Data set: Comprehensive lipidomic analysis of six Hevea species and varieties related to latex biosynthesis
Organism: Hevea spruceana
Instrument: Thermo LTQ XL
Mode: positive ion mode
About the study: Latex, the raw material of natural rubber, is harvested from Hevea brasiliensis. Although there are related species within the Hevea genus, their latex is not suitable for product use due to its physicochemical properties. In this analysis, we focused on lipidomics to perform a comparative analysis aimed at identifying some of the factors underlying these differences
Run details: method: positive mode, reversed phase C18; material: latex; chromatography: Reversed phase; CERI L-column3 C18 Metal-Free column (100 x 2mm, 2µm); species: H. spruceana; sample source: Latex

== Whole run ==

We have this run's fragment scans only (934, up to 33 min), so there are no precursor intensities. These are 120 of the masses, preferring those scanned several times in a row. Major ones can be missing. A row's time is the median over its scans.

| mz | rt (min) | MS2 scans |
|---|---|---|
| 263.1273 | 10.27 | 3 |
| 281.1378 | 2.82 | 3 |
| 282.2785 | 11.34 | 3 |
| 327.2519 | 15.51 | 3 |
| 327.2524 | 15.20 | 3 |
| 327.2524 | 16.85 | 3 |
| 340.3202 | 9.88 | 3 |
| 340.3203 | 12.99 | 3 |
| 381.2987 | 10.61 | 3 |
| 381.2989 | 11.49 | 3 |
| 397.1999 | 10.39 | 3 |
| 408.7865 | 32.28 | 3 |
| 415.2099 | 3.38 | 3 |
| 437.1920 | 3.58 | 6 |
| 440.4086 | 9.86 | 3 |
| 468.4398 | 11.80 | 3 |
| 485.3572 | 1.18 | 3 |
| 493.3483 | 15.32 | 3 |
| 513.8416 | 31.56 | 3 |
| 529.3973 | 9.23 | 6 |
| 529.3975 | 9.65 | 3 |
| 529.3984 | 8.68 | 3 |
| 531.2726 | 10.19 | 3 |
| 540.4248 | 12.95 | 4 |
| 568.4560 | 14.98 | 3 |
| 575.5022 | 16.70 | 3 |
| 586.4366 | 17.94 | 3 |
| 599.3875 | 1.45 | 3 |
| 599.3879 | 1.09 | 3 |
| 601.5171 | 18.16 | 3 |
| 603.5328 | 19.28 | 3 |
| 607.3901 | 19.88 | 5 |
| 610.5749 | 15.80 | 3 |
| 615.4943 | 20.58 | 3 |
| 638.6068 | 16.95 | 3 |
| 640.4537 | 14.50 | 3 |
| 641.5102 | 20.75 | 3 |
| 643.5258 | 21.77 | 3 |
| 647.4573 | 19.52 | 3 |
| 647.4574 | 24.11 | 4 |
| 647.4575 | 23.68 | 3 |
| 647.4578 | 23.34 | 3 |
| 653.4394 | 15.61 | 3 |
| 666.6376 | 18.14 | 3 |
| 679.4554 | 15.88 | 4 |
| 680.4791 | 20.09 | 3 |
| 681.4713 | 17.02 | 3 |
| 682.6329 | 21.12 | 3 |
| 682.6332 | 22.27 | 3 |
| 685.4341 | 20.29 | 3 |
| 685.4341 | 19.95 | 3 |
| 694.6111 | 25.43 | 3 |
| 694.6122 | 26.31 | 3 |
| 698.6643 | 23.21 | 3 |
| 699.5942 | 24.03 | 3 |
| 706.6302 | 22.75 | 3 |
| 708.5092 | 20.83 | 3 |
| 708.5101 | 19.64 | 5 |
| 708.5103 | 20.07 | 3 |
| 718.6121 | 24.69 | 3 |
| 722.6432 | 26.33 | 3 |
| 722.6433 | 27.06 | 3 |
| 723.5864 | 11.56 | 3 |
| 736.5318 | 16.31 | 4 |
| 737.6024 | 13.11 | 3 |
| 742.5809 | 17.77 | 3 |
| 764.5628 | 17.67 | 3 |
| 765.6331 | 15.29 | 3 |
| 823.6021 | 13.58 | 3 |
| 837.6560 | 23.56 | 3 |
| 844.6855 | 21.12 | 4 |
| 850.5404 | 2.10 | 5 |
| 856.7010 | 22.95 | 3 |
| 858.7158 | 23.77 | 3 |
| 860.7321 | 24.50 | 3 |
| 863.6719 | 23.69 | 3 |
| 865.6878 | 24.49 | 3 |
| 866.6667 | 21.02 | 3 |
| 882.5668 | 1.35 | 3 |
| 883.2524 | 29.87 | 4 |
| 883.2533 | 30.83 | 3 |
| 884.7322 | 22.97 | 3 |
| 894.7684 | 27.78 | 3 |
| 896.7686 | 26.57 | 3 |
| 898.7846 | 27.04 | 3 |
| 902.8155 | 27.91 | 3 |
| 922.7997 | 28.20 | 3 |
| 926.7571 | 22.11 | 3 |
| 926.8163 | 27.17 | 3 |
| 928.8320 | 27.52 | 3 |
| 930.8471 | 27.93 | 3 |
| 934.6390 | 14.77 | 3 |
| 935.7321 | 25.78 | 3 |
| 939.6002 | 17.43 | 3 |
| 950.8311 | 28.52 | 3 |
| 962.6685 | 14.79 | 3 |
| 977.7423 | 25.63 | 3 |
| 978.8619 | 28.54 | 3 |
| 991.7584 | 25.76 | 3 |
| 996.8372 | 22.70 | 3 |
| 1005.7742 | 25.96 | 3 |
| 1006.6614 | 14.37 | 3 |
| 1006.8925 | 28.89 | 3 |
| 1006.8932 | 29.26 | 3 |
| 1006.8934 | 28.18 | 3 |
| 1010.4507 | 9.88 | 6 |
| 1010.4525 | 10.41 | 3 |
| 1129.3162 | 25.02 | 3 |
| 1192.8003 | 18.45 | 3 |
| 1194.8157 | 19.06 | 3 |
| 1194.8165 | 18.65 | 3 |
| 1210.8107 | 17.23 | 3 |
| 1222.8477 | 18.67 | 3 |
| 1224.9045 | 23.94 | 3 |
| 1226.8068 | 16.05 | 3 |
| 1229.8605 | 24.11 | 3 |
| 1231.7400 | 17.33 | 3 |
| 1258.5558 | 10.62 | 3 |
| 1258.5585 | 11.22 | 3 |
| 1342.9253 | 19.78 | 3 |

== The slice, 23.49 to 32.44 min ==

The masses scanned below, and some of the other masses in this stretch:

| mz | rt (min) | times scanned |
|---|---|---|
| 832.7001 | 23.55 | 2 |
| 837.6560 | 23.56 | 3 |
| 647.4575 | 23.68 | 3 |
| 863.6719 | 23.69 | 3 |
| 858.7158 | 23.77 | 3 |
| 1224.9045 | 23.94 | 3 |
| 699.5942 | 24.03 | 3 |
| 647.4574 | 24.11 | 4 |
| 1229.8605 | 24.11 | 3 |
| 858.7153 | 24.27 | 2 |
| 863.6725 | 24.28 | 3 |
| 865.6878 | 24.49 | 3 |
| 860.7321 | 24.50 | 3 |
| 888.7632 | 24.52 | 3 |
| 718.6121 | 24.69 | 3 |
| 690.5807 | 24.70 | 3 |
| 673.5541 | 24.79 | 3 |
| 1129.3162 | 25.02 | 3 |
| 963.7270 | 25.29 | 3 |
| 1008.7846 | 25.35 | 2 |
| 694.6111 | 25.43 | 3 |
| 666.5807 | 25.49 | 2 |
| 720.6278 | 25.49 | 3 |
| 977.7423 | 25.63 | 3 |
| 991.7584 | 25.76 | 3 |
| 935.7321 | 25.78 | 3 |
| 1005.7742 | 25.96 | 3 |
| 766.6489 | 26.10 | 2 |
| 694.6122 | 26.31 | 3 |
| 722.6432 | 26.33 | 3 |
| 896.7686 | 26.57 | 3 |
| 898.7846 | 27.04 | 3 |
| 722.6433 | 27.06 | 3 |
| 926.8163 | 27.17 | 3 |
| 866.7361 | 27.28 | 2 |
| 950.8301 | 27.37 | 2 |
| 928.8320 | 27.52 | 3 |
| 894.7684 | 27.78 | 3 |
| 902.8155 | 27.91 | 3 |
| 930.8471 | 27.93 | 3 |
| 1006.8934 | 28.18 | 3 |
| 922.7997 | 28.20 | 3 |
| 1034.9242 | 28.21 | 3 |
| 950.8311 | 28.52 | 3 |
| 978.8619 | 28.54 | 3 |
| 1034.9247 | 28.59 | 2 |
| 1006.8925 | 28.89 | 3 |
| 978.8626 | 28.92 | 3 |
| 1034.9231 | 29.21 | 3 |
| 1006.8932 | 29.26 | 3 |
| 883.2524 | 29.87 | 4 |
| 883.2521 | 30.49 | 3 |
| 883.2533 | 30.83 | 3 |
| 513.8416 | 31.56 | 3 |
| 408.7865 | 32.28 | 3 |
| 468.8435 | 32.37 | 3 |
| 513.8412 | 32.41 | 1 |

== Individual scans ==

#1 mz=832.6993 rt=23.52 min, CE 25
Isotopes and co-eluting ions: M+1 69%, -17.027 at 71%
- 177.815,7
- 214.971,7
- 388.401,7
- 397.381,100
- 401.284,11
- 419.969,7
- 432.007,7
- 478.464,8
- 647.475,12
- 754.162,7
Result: [M+NH4]+ of C51H90O7; probably Sitoindoside I, CCCCCCCCCCCCCCCC(=O)OCC1OC(OC2CCC3(C)C(=CCC4C3CCC3(C)C(C(C)CCC(CC)C(C)C)CCC43)C2)C(O)C(O)C1O or a near isomer. This scan alone may not settle the call. Confidence 0.71.
Peak assignments:
m/z 397.381 C29H49+

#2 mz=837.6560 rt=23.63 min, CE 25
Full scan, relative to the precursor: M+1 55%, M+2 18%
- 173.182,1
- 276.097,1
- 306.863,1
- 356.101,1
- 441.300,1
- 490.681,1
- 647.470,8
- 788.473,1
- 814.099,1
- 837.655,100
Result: Appears at about the same time as scan 1, and together they fit one molecule, C51H90O7, as [M+NH4]+ there and [M+Na]+ here. So this ion is probably C51H90NaO7+.

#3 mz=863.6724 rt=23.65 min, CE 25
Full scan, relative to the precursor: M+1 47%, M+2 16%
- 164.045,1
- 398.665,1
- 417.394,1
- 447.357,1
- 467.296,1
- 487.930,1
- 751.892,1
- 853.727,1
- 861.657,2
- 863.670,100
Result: Ion formula C53H92NaO7+; adduct and structure open. Another ion of the same compound would help confirm this.

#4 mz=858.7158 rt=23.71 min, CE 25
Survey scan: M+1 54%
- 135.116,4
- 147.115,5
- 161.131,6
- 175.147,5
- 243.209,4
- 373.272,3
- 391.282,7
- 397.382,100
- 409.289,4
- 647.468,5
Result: Sitoindoside II, CCCCCCCCC=CCCCCCCCC(=O)OCC1OC(OC2CCC3(C)C(=CCC4C3CCC3(C)C(C(C)CCC(CC)C(C)C)CCC43)C2)C(O)C(O)C1O or a close isomer (C53H92O7, [M+NH4]+). Confidence 0.94.
Peak assignments:
m/z 135.116 C10H15+
m/z 147.115 C11H15+
m/z 161.131 C12H17+
m/z 175.147 C13H19+
m/z 391.282 C24H39O4+
m/z 397.382 C29H49+
Candidates for C53H92O7 [M+NH4]+, with the chance of each:
Sitoindoside II, CCCCCCCCC=CCCCCCCCC(=O)OCC1OC(OC2CCC3(C)C(=CCC4C3CCC3(C)C(C(C)CCC(CC)C(C)C)CCC43)C2)C(O)C(O)C1O, p=0.45
not listed, p=0.55

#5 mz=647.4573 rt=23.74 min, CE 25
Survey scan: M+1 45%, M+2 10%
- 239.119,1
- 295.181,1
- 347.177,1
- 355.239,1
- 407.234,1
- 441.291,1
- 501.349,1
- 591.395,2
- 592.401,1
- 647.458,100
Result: Likely formula C42H63O3P ([M+H]+, ion C42H64O3P+). Confidence 0.81. Class: Benzene and substituted derivatives.
Peak assignments:
m/z 355.239 C27H31+
m/z 591.395 C38H56O3P+ loss of C4H8
m/z 592.401 C38H57O3P+•
m/z 647.458 precursor

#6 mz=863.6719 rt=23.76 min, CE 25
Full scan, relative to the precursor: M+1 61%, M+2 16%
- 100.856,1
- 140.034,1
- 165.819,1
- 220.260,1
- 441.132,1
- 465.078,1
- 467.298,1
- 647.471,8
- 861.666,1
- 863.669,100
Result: Appears at about the same time as scan 4, and the two masses fit one molecule, C53H92O7, as [M+NH4]+ there and [M+Na]+ here. So this ion is probably C53H92NaO7+.

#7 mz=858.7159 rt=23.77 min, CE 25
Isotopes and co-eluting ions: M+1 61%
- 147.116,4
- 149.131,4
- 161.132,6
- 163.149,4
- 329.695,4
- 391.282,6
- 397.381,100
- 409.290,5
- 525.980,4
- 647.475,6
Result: Tentatively Sitoindoside II, CCCCCCCCC=CCCCCCCCC(=O)OCC1OC(OC2CCC3(C)C(=CCC4C3CCC3(C)C(C(C)CCC(CC)C(C)C)CCC43)C2)C(O)C(O)C1O or a related isomer (C53H92O7, [M+NH4]+). This scan alone may not settle the call. Confidence 0.53.
Peak assignments:
m/z 147.116 C11H15+
m/z 149.131 C11H17+
m/z 161.132 C12H17+
m/z 391.282 C24H39O4+
m/z 397.381 C29H49+

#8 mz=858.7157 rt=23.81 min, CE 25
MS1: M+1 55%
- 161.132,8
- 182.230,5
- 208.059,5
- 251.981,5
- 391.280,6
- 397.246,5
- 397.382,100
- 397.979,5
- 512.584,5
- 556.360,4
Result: Tentatively Sitoindoside II, CCCCCCCCC=CCCCCCCCC(=O)OCC1OC(OC2CCC3(C)C(=CCC4C3CCC3(C)C(C(C)CCC(CC)C(C)C)CCC43)C2)C(O)C(O)C1O or a related isomer (C53H92O7, [M+NH4]+). Confidence 0.57. Class: Steroids and steroid derivatives.
Peak assignments:
m/z 161.132 C12H17+
m/z 208.059 C10H10NO4+
m/z 397.382 C29H49+

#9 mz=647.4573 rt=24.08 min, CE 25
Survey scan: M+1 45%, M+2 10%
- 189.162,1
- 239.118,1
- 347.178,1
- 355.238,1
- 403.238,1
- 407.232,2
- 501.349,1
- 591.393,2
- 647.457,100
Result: Likely formula C42H63O3P ([M+H]+, ion C42H64O3P+). Confidence 0.77. Class: Benzene and substituted derivatives. This scan alone may not settle the call.
Peak assignments:
m/z 347.178 C27H23+
m/z 355.238 C20H36O3P+
m/z 403.238 C24H36O3P+
m/z 591.393 C38H56O3P+ loss of C4H8
m/z 647.457 precursor

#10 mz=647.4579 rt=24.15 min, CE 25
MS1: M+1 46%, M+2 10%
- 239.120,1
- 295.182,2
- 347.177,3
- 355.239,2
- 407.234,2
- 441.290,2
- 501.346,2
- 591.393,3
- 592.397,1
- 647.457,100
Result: Likely formula C42H63O3P ([M+H]+, ion C42H64O3P+). Confidence 0.81.
Peak assignments:
m/z 347.177 C27H23+
m/z 355.239 C20H36O3P+
m/z 501.346 C31H50O3P+
m/z 591.393 C38H56O3P+ loss of C4H8
m/z 647.457 precursor

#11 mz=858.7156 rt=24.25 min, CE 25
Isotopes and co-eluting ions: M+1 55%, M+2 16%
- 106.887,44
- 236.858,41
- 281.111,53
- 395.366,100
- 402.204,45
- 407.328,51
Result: Tentatively CCCCCCCCCCCCCCCCCC(=O)OCC1OC(OC2CCC3(C)C(=CCC4C3CCC3(C)C(C(C)C=CC(CC)C(C)C)CCC43)C2)C(O)C(O)C1O or a related isomer (C53H92O7, [M+NH4]+).

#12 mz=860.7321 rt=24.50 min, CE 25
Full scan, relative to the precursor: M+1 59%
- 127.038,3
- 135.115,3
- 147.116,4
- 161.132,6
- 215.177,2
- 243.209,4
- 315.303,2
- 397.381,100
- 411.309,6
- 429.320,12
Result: C53H94O7, [M+NH4]+: CCCCCCCCCCCCCCCCCC(=O)OCC1OC(OC2CCC3(C)C(=CCC4C3CCC3(C)C(C(C)CCC(CC)C(C)C)CCC43)C2)C(O)C(O)C1O or an isomer (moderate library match). Branching and double-bond position are not determined by this spectrum.
Peak assignments:
m/z 135.115 C10H15+
m/z 147.116 C11H15+
m/z 161.132 C12H17+
m/z 243.209 C18H27+
m/z 315.303 C23H39+
m/z 397.381 C29H49+
m/z 411.309 C24H43O5+
m/z 429.320 C27H43NO3+•

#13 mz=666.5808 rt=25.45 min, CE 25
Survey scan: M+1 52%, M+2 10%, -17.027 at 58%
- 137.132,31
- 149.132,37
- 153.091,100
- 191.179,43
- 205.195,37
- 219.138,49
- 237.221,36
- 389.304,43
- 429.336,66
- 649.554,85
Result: Likely formula C44H72O3 ([M+NH4]+, ion C44H76NO3+). Confidence 0.93.
Peak assignments:
m/z 137.132 C10H17+
m/z 149.132 C11H17+
m/z 153.091 C9H13O2+
m/z 191.179 C14H23+
m/z 205.195 C15H25+
m/z 219.138 C14H19O2+
m/z 237.221 C16H29O+
m/z 389.304 C25H41O3+
m/z 649.554 C44H73O3+ loss of NH3
Candidates for C44H72O3 [M+NH4]+, with the chance of each:
CCCCCCCCCCCCCCCC(=O)Oc1cc2c(c(C)c1C)OC(C)(CCC=C(C)CCC=C(C)CCC=C(C)C)CC2 (in silico), p=0.09
CCCCCCCCCCCCCCC(=O)Oc1c(C)c(C)c2c(c1C)CCC(C)(CCC=C(C)CCC=C(C)CCC=C(C)C)O2 (in silico), p=0.04
CCCCCCCCCCCCCCCC(=O)Oc1cc(C)c2c(c1C)CCC(C)(CCC=C(C)CCC=C(C)CCC=C(C)C)O2 (in silico), p=0.03
not listed, p=0.84

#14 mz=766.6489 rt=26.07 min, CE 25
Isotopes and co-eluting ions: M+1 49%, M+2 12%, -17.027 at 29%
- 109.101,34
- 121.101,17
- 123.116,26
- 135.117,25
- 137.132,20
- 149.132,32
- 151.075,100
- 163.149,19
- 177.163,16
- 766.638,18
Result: Likely formula C53H80O2 ([M+NH4]+, ion C53H84NO2+). This scan alone may not settle the call. Confidence 0.79.
Peak assignments:
m/z 109.101 C8H13+
m/z 121.101 C9H13+
m/z 123.116 C9H15+
m/z 135.117 C10H15+
m/z 137.132 C10H17+
m/z 149.132 C11H17+
m/z 151.075 C9H11O2+
m/z 177.163 C13H21+
m/z 766.638 precursor
Candidates for C53H80O2 [M+NH4]+, with the chance of each:
Plastoquinone, CC(C)=CCCC(C)=CCCC(C)=CCCC(C)=CCCC(C)=CCCC(C)=CCCC(C)=CCCC(C)=CCCC(C)=CCC1=CC(=O)C(C)=C(C)C1=O, p=0.33
CC(C)=CCCC(C)=CCCC(C)=CCCC(C)=CCCC(C)=CCCC=C(C)CCC(C)=CCCC(C)=CCCC(C)=CCC1=CC(=O)C(C)=C(C)C1=O, p=0.03
not listed, p=0.64

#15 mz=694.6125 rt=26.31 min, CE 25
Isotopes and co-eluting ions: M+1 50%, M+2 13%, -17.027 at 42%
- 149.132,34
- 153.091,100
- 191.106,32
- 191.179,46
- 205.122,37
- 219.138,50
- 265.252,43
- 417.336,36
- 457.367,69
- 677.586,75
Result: Likely formula C46H76O3 ([M+NH4]+, ion C46H80NO3+). Confidence 0.91.
Peak assignments:
m/z 149.132 C11H17+
m/z 153.091 C9H13O2+
m/z 191.106 C12H15O2+
m/z 191.179 C14H23+
m/z 205.122 C13H17O2+
m/z 219.138 C14H19O2+
m/z 265.252 C18H33O+
Candidates for C46H76O3 [M+NH4]+, with the chance of each:
CCCCCCCCCCCCCCCCCC(=O)Oc1cc2c(c(C)c1C)OC(C)(CCC=C(C)CCC=C(C)CCC=C(C)C)CC2 (in silico), p=0.11
not listed, p=0.89

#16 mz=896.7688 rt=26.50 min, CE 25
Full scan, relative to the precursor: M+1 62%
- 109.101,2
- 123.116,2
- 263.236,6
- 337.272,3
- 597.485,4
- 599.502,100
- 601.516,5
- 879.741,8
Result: triacylglycerol; TG 54:6; C57H98O6; [M+NH4]+. Only the total of carbons and double bonds is known.
Peak assignments:
m/z 263.236 C18H31O+
m/z 597.485 C39H65O4+
m/z 599.502 C39H67O4+
m/z 601.516 C39H69O4+
m/z 879.741 C57H99O6+ loss of NH3

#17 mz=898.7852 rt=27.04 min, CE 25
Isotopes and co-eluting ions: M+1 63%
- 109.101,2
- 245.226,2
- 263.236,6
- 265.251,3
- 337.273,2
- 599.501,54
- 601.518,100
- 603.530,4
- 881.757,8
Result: [M+NH4]+ of TG 54:5, C57H100O6 (rule-based lipid annotation).
Peak assignments:
m/z 263.236 C18H31O+
m/z 599.501 C39H67O4+
m/z 601.518 C39H69O4+
m/z 881.757 C57H101O6+ loss of NH3

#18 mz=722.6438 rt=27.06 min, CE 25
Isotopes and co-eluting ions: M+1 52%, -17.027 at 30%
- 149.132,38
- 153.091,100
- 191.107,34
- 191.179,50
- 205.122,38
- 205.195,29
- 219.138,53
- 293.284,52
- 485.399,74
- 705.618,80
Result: Formula: undetermined. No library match.

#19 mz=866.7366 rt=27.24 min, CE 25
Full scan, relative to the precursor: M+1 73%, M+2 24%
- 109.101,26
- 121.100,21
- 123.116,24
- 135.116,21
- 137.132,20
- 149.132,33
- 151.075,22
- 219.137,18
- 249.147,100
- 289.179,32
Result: Formula: undetermined. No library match.

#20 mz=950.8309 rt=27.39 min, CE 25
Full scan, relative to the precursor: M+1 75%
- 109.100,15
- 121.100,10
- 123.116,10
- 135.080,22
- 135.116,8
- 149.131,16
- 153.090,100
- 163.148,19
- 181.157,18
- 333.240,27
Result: Formula: undetermined. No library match.

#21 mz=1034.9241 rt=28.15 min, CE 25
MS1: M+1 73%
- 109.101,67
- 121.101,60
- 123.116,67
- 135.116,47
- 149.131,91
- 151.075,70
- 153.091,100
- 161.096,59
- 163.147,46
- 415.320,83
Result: Formula: undetermined. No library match.

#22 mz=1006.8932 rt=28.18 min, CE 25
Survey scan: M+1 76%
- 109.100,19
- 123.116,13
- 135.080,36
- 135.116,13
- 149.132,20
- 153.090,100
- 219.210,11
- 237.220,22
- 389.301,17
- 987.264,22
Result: Formula: undetermined. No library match.

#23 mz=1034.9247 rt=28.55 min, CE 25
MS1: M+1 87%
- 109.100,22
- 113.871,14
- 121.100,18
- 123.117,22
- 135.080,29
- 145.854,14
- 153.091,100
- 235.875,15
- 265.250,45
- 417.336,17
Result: Formula: undetermined. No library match.

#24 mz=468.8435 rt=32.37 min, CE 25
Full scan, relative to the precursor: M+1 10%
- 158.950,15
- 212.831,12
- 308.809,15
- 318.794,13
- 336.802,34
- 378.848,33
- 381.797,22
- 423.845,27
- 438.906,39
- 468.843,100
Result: Likely inorganic or metal-containing ion. Confidence 0.65.

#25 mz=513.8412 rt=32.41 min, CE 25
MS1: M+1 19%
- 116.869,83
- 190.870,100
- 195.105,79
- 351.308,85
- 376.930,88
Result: Likely inorganic or metal-containing ion. Confidence 0.65.

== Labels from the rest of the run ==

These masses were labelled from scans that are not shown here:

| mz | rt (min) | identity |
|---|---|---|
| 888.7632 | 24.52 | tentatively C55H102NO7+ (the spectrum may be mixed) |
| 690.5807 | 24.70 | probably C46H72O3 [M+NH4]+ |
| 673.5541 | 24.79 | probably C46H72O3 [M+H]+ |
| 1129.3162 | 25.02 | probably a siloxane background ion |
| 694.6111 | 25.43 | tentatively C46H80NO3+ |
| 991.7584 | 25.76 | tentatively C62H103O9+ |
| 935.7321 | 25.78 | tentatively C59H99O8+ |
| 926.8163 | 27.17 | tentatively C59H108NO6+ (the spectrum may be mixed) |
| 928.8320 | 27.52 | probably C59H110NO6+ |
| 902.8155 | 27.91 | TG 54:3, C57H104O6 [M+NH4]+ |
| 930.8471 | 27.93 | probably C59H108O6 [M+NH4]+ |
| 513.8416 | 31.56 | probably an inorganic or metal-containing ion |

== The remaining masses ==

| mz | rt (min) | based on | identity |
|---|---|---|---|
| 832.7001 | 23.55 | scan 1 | likely Sitoindoside I or an isomer, C51H90O7 [M+NH4]+ |
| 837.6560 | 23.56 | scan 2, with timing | probably [M+Na]+ of the molecule that gives 832.7001 (likely Sitoindoside I or an isomer) |
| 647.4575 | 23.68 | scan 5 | probably C42H63O3P [M+H]+ |
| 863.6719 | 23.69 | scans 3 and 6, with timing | probably [M+Na]+ of the molecule that gives 858.7158 (Sitoindoside II or an isomer) |
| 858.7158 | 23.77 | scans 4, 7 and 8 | Sitoindoside II or an isomer, C53H92O7 [M+NH4]+ |
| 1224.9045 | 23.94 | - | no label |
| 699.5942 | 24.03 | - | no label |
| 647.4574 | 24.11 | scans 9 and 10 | probably C42H63O3P [M+H]+ |
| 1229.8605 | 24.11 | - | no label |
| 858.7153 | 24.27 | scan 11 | tentatively CCCCCCCCCCCCCCCCCC(=O)OCC1OC(OC2CCC3(C)C(=CCC4C3CCC3(C)C(C(C)C=CC(CC)C(C)C)CCC43)C2)C(O)C(O)C1O or an isomer, C53H92O7 [M+NH4]+ |
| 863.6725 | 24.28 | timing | probably [M+Na]+ of the molecule that gives 858.7153 (C53H92O7) |
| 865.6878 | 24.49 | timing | probably [M+Na]+ of the molecule that gives 860.7321 (C53H94O7) |
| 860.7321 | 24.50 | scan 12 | tentatively CCCCCCCCCCCCCCCCCC(=O)OCC1OC(OC2CCC3(C)C(=CCC4C3CCC3(C)C(C(C)CCC(CC)C(C)C)CCC43)C2)C(O)C(O)C1O or an isomer, C53H94O7 [M+NH4]+ |
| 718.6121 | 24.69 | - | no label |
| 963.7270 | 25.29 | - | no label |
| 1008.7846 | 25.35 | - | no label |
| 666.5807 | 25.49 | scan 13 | probably C44H72O3 [M+NH4]+ |
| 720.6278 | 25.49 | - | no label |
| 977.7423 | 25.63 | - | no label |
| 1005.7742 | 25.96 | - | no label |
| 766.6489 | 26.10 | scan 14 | probably C53H80O2 [M+NH4]+ |
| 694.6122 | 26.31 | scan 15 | probably C46H76O3 [M+NH4]+ |
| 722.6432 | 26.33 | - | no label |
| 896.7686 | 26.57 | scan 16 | TG 54:6, C57H98O6 [M+NH4]+ |
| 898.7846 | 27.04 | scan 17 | TG 54:5, C57H100O6 [M+NH4]+ |
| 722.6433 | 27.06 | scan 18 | no label |
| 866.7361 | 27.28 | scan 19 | no label |
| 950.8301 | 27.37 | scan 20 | no label |
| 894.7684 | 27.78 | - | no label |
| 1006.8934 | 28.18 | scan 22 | no label |
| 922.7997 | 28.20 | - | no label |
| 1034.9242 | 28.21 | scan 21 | no label |
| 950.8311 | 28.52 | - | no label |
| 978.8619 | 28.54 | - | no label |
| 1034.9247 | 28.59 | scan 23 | no label |
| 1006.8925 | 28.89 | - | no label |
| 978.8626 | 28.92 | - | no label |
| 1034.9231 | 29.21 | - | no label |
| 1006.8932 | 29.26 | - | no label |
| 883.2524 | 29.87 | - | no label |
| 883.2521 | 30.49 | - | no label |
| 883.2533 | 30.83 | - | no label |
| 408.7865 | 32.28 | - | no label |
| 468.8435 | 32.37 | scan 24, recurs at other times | probably an inorganic or metal-containing ion (perhaps background, or a peak's tail) |
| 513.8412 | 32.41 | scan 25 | probably an inorganic or metal-containing ion |

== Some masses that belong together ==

- At 23.55 min, 2 masses probably come from one molecule, likely Sitoindoside I or an isomer (C51H90O7): 832.7001 [M+NH4]+ and 837.6560 [M+Na]+.
- At 23.77 min, 2 masses probably come from one molecule, Sitoindoside II or an isomer (C53H92O7): 858.7158 [M+NH4]+ and 863.6719 [M+Na]+.
- At 24.27 min, 2 masses probably come from one molecule, tentatively CCCCCCCCCCCCCCCCCC(=O)OCC1OC(OC2CCC3(C)C(=CCC4C3CCC3(C)C(C(C)C=CC(CC)C(C)C)CCC43)C2)C(O)C(O)C1O or an isomer (C53H92O7): 858.7153 [M+NH4]+ and 863.6725 [M+Na]+.
- At 24.50 min, 2 masses probably come from one molecule, tentatively CCCCCCCCCCCCCCCCCC(=O)OCC1OC(OC2CCC3(C)C(=CCC4C3CCC3(C)C(C(C)CCC(CC)C(C)C)CCC43)C2)C(O)C(O)C1O or an isomer (C53H94O7): 860.7321 [M+NH4]+ and 865.6878 [M+Na]+.